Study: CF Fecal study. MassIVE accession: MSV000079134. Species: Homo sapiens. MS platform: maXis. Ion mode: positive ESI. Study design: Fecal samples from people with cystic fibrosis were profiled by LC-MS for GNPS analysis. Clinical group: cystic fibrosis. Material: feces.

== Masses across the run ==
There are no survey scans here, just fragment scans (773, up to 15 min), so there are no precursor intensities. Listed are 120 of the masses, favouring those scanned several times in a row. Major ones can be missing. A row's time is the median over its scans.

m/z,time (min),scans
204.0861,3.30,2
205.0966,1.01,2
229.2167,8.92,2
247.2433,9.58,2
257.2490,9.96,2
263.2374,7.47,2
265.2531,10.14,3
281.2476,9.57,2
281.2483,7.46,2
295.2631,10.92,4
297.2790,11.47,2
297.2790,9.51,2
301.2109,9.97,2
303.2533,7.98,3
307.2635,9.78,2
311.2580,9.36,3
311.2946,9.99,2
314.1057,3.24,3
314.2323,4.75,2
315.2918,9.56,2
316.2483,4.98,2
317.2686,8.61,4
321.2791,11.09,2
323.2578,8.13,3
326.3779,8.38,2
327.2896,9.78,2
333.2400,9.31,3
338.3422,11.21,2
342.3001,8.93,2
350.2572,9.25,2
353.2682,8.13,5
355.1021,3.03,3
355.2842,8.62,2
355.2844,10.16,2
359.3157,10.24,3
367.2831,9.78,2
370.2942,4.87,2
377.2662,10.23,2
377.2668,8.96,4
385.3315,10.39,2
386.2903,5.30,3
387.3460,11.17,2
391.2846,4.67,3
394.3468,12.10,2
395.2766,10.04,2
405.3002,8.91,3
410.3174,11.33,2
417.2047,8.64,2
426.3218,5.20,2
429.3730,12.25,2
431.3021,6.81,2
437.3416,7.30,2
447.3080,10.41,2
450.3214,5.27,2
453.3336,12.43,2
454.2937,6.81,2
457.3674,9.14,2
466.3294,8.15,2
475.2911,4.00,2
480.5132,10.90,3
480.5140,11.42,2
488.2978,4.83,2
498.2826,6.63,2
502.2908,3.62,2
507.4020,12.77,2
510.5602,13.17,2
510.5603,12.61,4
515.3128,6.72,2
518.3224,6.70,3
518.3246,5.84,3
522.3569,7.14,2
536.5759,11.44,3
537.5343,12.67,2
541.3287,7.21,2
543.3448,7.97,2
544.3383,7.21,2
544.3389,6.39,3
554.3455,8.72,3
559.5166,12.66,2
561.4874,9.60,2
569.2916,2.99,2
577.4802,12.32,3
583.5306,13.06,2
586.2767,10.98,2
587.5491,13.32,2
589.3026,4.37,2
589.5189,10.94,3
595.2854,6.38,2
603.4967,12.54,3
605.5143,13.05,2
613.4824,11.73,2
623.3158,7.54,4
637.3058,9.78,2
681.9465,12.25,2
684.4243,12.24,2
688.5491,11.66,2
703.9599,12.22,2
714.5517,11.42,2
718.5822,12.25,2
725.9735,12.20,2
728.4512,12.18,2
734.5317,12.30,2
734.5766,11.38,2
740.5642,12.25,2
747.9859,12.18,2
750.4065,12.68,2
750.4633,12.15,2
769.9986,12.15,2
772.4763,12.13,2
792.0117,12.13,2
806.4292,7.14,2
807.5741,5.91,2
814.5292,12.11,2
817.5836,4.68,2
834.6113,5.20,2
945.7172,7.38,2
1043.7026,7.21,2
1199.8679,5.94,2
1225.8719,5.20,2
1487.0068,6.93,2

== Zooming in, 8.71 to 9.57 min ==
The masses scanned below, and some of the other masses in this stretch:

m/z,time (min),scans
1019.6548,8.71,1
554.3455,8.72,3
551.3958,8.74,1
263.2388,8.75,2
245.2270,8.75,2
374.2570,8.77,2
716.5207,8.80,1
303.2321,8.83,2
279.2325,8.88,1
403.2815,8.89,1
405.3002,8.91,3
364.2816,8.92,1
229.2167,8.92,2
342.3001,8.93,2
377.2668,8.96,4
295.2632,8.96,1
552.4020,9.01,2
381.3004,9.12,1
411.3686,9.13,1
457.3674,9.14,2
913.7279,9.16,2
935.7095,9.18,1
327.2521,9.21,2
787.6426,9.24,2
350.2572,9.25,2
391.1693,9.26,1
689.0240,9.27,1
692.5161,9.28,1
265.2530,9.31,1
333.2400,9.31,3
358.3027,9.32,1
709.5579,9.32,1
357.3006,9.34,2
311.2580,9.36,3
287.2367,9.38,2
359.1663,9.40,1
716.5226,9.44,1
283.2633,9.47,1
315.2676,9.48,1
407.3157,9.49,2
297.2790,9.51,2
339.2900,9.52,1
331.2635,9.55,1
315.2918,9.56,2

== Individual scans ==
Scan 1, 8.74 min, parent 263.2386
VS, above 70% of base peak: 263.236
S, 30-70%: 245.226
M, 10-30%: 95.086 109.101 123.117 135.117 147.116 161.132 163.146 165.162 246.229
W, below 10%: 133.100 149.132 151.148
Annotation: Ion formula C18H31O+; adduct and structure open. A better scan would help confirm this. (p = 0.95).
Peaks:
95.086 C7H11+ (C11H20O lost)
109.101 C8H13+ (C10H18O lost)
123.117 C9H15+ (C9H16O lost)
133.100 C10H13+ (C8H18O lost)
135.117 C10H15+ (C8H16O lost)
147.116 C11H15+ (C7H16O lost)
149.132 C11H17+ (C7H14O lost)
151.148 C11H19+ (C7H12O lost)
161.132 C12H17+ (C6H14O lost)
245.226 C18H29+ (H2O lost)
263.236 C18H31O+ (precursor)

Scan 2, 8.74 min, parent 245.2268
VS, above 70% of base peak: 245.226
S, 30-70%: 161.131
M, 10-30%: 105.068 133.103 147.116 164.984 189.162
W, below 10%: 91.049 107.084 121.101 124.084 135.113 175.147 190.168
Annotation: Ion formula probably C18H29+. A better scan would help confirm this.

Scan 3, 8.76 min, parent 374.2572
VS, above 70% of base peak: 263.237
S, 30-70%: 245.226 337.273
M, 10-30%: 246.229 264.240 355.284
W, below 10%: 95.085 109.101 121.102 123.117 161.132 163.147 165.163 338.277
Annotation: Ion formula probably C25H32N3+.

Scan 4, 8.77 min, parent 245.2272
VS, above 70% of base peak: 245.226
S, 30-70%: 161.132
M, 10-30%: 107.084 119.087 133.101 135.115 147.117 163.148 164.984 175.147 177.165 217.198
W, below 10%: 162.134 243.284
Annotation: Ion formula probably C18H29+. A better scan would help confirm this. (p = 0.76).
Peaks:
133.101 C10H13+ (C8H16 lost)
147.117 C11H15+ (C7H14 lost)
161.132 C12H17+ (C6H12 lost)
163.148 C12H19+ (C6H10 lost)
175.147 C13H19+ (C5H10 lost)
245.226 C18H29+ (precursor)

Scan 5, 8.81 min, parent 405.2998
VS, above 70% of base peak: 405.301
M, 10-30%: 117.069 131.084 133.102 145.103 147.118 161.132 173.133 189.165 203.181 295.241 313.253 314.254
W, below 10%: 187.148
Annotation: Tentatively the lipid MG 22:5 (C25H40O4, [M+H]+).

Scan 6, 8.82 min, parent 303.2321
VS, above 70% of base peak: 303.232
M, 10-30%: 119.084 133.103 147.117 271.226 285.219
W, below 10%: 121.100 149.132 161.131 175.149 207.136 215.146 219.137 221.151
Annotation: Ion formula C20H31O2+; adduct and structure open.

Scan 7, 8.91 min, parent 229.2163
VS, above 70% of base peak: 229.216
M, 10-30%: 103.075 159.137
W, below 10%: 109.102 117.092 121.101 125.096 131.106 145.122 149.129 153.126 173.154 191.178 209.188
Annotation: Ion C14H29O2+, likely [M+H]+ of C14H28O2; structure open. (p = 0.98). Likely class: Fatty Acyls.
Peaks:
103.075 C5H11O2+ (C9H18 lost)
109.102 C8H13+
121.101 C9H13+
125.096 C8H13O+
131.106 C7H15O2+ (C7H14 lost)
145.122 C8H17O2+ (C6H12 lost)
173.154 C10H21O2+ (C4H8 lost)
229.216 C14H29O2+ (precursor)

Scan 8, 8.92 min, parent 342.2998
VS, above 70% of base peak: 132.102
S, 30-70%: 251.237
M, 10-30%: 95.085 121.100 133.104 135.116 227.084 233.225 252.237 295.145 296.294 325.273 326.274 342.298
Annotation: Ion formula C20H40NO3+; adduct and structure open. (p = 0.98).
Peaks:
95.085 C7H11+
121.100 C9H13+
132.102 C6H14NO2+
135.116 C10H15+
233.225 C17H29+
251.237 C17H31O+ (C3H9NO2 lost)
296.294 C19H38NO+ (CH2O2 lost)
325.273 C20H37O3+ (NH3 lost)
342.298 C20H40NO3+ (precursor)

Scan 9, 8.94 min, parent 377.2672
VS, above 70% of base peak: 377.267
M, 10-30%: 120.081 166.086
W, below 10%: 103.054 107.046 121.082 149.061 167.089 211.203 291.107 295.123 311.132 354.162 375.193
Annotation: Fragments with one fitting formula: 120.081 C8H10N+, 103.054 C8H7+. Possible markers: 120.081 (phenylalanine immonium). No formula scored well. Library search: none.

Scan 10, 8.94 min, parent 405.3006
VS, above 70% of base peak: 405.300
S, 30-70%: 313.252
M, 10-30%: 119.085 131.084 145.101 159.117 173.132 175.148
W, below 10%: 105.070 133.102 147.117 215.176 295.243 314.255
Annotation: Ion C25H41O4+, likely [M+H]+ of C25H40O4; structure open. (p = 0.82). Likely class: Glycerolipids.
Peaks:
105.070 C8H9+
119.085 C9H11+
133.102 C10H13+
145.101 C11H13+
147.117 C11H15+
159.117 C12H15+
173.132 C13H17+
175.148 C13H19+
295.243 C22H31+
313.252 C22H33O+ (C3H8O3 lost)
405.300 C25H41O4+ (precursor)

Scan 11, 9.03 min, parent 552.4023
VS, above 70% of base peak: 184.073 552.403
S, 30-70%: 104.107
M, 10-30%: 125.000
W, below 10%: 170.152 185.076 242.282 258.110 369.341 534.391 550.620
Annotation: [M+H]+ of LPC 20:0, C28H58NO7P (rule-based lipid annotation).
Peaks:
104.107 C5H14NO+
125.000 C2H6O4P+
184.073 C5H15NO4P+
552.403 C28H59NO7P+ (precursor)

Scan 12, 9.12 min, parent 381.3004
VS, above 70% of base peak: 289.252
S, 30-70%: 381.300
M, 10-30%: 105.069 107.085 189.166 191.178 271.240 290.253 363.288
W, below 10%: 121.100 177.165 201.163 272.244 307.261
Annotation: Ion C23H41O4+, likely [M+H]+ of C23H40O4; structure open. (p = 0.92). Likely class: Glycerolipids.
Peaks:
105.069 C8H9+
107.085 C8H11+
191.178 C14H23+ (C9H18O4 lost)
201.163 C15H21+
271.240 C20H31+
289.252 C20H33O+ (C3H8O3 lost)
307.261 C20H35O2+ (C3H6O2 lost)
363.288 C23H39O3+ (H2O lost)
381.300 C23H41O4+ (precursor)

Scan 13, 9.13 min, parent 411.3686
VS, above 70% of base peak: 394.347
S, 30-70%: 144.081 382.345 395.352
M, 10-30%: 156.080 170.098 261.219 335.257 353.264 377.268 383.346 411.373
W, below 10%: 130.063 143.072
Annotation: Fragments with one fitting formula: 156.080 C11H10N+, 144.081 C10H10N+. No formula scored well. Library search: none.

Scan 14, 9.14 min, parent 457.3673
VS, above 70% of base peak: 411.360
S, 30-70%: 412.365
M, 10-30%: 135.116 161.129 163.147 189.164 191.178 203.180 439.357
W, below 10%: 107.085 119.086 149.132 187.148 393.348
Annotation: Ion C30H49O3+, likely [M+H]+ of C30H48O3; structure open. (p = 0.97). Likely class: Prenol lipids.
Peaks:
107.085 C8H11+
119.086 C9H11+
135.116 C10H15+
149.132 C11H17+
163.147 C12H19+
187.148 C14H19+
189.164 C14H21+
191.178 C14H23+
203.180 C15H23+
411.360 C29H47O+ (CH2O2 lost)
439.357 C30H47O2+ (H2O lost)
Chance of each structure for C30H48O3 [M+H]+:
Oleanolic acid, CC1(C)CCC2(C(=O)O)CCC3(C)C(=CCC4C5(C)CCC(O)C(C)(C)C5CCC43C)C2C1: 0.14
Ursolic acid, CC1CCC2(C(=O)O)CCC3(C)C(=CCC4C5(C)CCC(O)C(C)(C)C5CCC43C)C2C1C: 0.06
28-oxoallobetulin, CC1(C)CCC23CCC4(C)C(CCC5C6(C)CCC(O)C(C)(C)C6CCC54C)C2C1OC3=O: 0.04
something else: 0.76

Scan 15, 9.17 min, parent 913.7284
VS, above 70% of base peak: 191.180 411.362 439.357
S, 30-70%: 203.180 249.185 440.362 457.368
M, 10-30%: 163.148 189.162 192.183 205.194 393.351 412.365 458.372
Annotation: Elutes with scan 14, and the two masses fit one molecule, C30H48O3, as [M+H]+ there and [2M+H]+ here. So this ion is probably C60H97O6+.
Peaks:
163.148 C12H19+
191.180 C14H23+
203.180 C15H23+
205.194 C15H25+
249.185 C16H25O2+
393.351 C29H45+
411.362 C29H47O+
439.357 C30H47O2+
457.368 C30H49O3+

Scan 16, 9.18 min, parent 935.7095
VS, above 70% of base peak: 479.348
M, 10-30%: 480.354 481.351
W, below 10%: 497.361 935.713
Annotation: Comes out with scan 14, and the two masses fit one molecule, C30H48O3, as [M+H]+ there and [2M+Na]+ here. That would make the ion C60H96NaO6+.
Peaks:
479.348 C30H48NaO3+
935.713 C60H96NaO6+ (precursor)

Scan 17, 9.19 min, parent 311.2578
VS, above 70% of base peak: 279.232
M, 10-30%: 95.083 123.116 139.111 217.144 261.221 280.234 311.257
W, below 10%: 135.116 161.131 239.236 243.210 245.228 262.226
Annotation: Probably FA 18:2;O methyl ester, C19H34O3, as [M+H]+. (p = 0.73).
Peaks:
123.116 C9H15+ (C10H20O3 lost)
135.116 C10H15+ (C9H20O3 lost)
139.111 C9H15O+ (C10H20O2 lost)
239.236 C16H31O+ (C3H4O2 lost)
243.210 C18H27+
261.221 C18H29O+
279.232 C18H31O2+ (CH4O lost)
311.257 C19H35O3+ (precursor)

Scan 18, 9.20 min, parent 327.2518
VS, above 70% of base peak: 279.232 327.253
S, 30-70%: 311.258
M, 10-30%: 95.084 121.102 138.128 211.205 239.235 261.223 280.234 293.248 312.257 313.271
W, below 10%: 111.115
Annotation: Ion formula probably C19H35O4+. A better scan would help confirm this.

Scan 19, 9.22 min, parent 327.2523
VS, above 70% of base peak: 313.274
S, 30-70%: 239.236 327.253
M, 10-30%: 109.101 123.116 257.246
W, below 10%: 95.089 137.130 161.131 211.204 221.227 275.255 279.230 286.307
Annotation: Ion formula probably C19H35O4+. (p = 0.86).
Peaks:
109.101 C8H13+
123.116 C9H15+
221.227 C16H29+ (C3H6O4 lost)
239.236 C16H31O+ (C3H4O3 lost)
257.246 C16H33O2+ (C3H2O2 lost)
279.230 C18H31O2+ (CH4O2 lost)
327.253 C19H35O4+ (precursor)

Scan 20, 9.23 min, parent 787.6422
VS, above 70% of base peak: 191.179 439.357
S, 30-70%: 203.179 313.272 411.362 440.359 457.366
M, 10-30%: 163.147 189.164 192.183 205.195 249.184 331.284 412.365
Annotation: Fragments with one fitting formula: 163.147 C12H19+. No formula scored well. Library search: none.

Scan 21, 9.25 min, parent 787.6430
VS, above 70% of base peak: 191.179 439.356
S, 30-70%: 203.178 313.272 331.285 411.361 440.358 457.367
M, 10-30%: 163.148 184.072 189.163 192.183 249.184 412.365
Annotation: Fragments with one fitting formula: 163.148 C12H19+. No formula scored well. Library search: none.

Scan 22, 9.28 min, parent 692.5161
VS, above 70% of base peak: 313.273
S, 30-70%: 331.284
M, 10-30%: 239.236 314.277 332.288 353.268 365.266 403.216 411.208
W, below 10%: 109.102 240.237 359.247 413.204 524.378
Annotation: Fragments with one fitting formula: 109.102 C8H13+. No formula scored well. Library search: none.

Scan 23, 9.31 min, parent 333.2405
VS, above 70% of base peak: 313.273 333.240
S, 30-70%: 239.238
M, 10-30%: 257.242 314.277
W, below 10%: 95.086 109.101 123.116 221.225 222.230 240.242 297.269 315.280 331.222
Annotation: Comes out with scan 17, and the two masses fit one molecule, C19H34O3, as [M+H]+ there and [M+Na]+ here. That would make the ion C19H34NaO3+.

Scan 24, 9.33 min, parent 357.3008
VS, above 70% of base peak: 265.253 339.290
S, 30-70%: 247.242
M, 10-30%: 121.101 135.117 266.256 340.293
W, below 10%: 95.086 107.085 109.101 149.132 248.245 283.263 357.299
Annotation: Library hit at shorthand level: MG 18:1 | C21H40O4 | [M+H]+. Double-bond position and branching are not determined. (monoacylglycerol).
Peaks:
95.086 C7H11+
107.085 C8H11+
109.101 C8H13+
121.101 C9H13+
135.117 C10H15+
149.132 C11H17+
247.242 C18H31+
265.253 C18H33O+ (C3H8O3 lost)
283.263 C18H35O2+ (C3H6O2 lost)
339.290 C21H39O3+ (H2O lost)
357.299 C21H41O4+ (precursor)

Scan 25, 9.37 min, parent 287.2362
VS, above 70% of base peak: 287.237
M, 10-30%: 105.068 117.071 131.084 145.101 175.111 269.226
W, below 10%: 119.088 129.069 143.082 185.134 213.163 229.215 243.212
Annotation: Ion formula C20H31O+; adduct and structure open. (p = 1.00).
Peaks:
117.071 C9H9+ (C11H22O lost)
129.069 C10H9+ (C10H22O lost)
145.101 C11H13+ (C9H18O lost)
175.111 C12H15O+ (C8H16 lost)
213.163 C16H21+ (C4H10O lost)
269.226 C20H29+ (H2O lost)
287.237 C20H31O+ (precursor)

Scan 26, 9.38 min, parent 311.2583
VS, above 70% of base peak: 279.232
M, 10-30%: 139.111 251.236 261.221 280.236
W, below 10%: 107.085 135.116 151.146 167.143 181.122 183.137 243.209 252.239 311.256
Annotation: Tentatively the lipid FA 18:2;O methyl ester (C19H34O3, [M+H]+). (p = 0.56).
Peaks:
135.116 C10H15+ (C9H20O3 lost)
139.111 C9H15O+ (C10H20O2 lost)
167.143 C11H19O+ (C8H16O2 lost)
181.122 C11H17O2+ (C8H18O lost)
183.137 C11H19O2+ (C8H16O lost)
251.236 C17H31O+ (C2H4O2 lost)
261.221 C18H29O+
279.232 C18H31O2+ (CH4O lost)
311.256 C19H35O3+ (precursor)

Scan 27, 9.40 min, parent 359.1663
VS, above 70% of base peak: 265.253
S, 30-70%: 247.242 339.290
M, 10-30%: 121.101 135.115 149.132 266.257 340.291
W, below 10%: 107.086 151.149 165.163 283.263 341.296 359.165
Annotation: Fragments with one fitting formula: 165.163 C12H21+, 149.132 C11H17+, 121.101 C9H13+, 107.086 C8H11+. No formula scored well. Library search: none.

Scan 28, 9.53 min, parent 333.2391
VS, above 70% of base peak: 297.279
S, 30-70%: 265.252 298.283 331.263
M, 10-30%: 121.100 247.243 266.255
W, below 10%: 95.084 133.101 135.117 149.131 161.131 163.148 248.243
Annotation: This mass peaks at the same time as that of scan 17, and the two masses fit one molecule, C19H34O3, as [M+H]+ there and [M+Na]+ here. So this ion is probably C19H34NaO3+.

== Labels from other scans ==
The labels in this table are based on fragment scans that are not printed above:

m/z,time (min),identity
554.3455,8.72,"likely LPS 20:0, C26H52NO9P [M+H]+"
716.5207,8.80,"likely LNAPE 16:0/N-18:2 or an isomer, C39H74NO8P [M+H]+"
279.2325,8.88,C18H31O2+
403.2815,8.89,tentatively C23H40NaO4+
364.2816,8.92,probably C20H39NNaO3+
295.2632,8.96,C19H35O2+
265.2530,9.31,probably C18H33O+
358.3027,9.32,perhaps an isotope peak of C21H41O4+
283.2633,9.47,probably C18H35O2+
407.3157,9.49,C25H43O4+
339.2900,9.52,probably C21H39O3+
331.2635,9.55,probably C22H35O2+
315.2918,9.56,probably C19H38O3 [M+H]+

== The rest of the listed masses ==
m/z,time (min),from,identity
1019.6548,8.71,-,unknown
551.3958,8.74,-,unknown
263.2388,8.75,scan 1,probably C18H31O+
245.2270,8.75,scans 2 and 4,tentatively C18H29+
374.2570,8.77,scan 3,tentatively C25H32N3+
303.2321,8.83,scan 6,probably C20H31O2+
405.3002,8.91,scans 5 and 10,"tentatively MG 22:5, C25H40O4 [M+H]+"
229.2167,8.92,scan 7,probably C14H28O2 [M+H]+
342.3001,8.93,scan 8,C20H40NO3+
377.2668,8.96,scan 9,unknown
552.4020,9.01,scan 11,"LPC 20:0, C28H58NO7P [M+H]+"
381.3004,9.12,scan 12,probably C23H40O4 [M+H]+
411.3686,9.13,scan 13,unknown
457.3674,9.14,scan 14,probably C30H48O3 [M+H]+
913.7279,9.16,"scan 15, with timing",probably [2M+H]+ of the molecule that gives 457.3674 (C30H48O3)
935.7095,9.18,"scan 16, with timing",probably [2M+Na]+ of the molecule that gives 457.3674 (C30H48O3)
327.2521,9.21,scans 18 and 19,tentatively C19H35O4+
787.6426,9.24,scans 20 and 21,unknown
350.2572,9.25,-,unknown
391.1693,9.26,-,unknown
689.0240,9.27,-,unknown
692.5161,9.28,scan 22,unknown
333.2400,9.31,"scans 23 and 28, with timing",probably [M+Na]+ of the molecule that gives 311.2580 (likely FA 18:2;O methyl ester)
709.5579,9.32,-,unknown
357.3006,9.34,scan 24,"putatively MG 18:1, C21H40O4 [M+H]+"
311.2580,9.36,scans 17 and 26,"likely FA 18:2;O methyl ester, C19H34O3 [M+H]+"
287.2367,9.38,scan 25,C20H31O+
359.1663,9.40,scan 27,unknown
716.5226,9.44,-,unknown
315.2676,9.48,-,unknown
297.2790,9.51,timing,probably [M+H-H2O]+ of the molecule that gives 315.2918 (C19H38O3)

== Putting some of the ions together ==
- At 9.14 min, 3 masses probably come from one molecule, C30H48O3: 457.3674 [M+H]+, 913.7279 [2M+H]+ and 935.7095 [2M+Na]+.
- At 9.36 min, 2 masses probably come from one molecule, likely FA 18:2;O methyl ester (C19H34O3): 311.2580 [M+H]+ and 333.2400 [M+Na]+.
- At 9.56 min, 2 masses probably come from one molecule, C19H38O3: 315.2918 [M+H]+ and 297.2790 [M+H-H2O]+.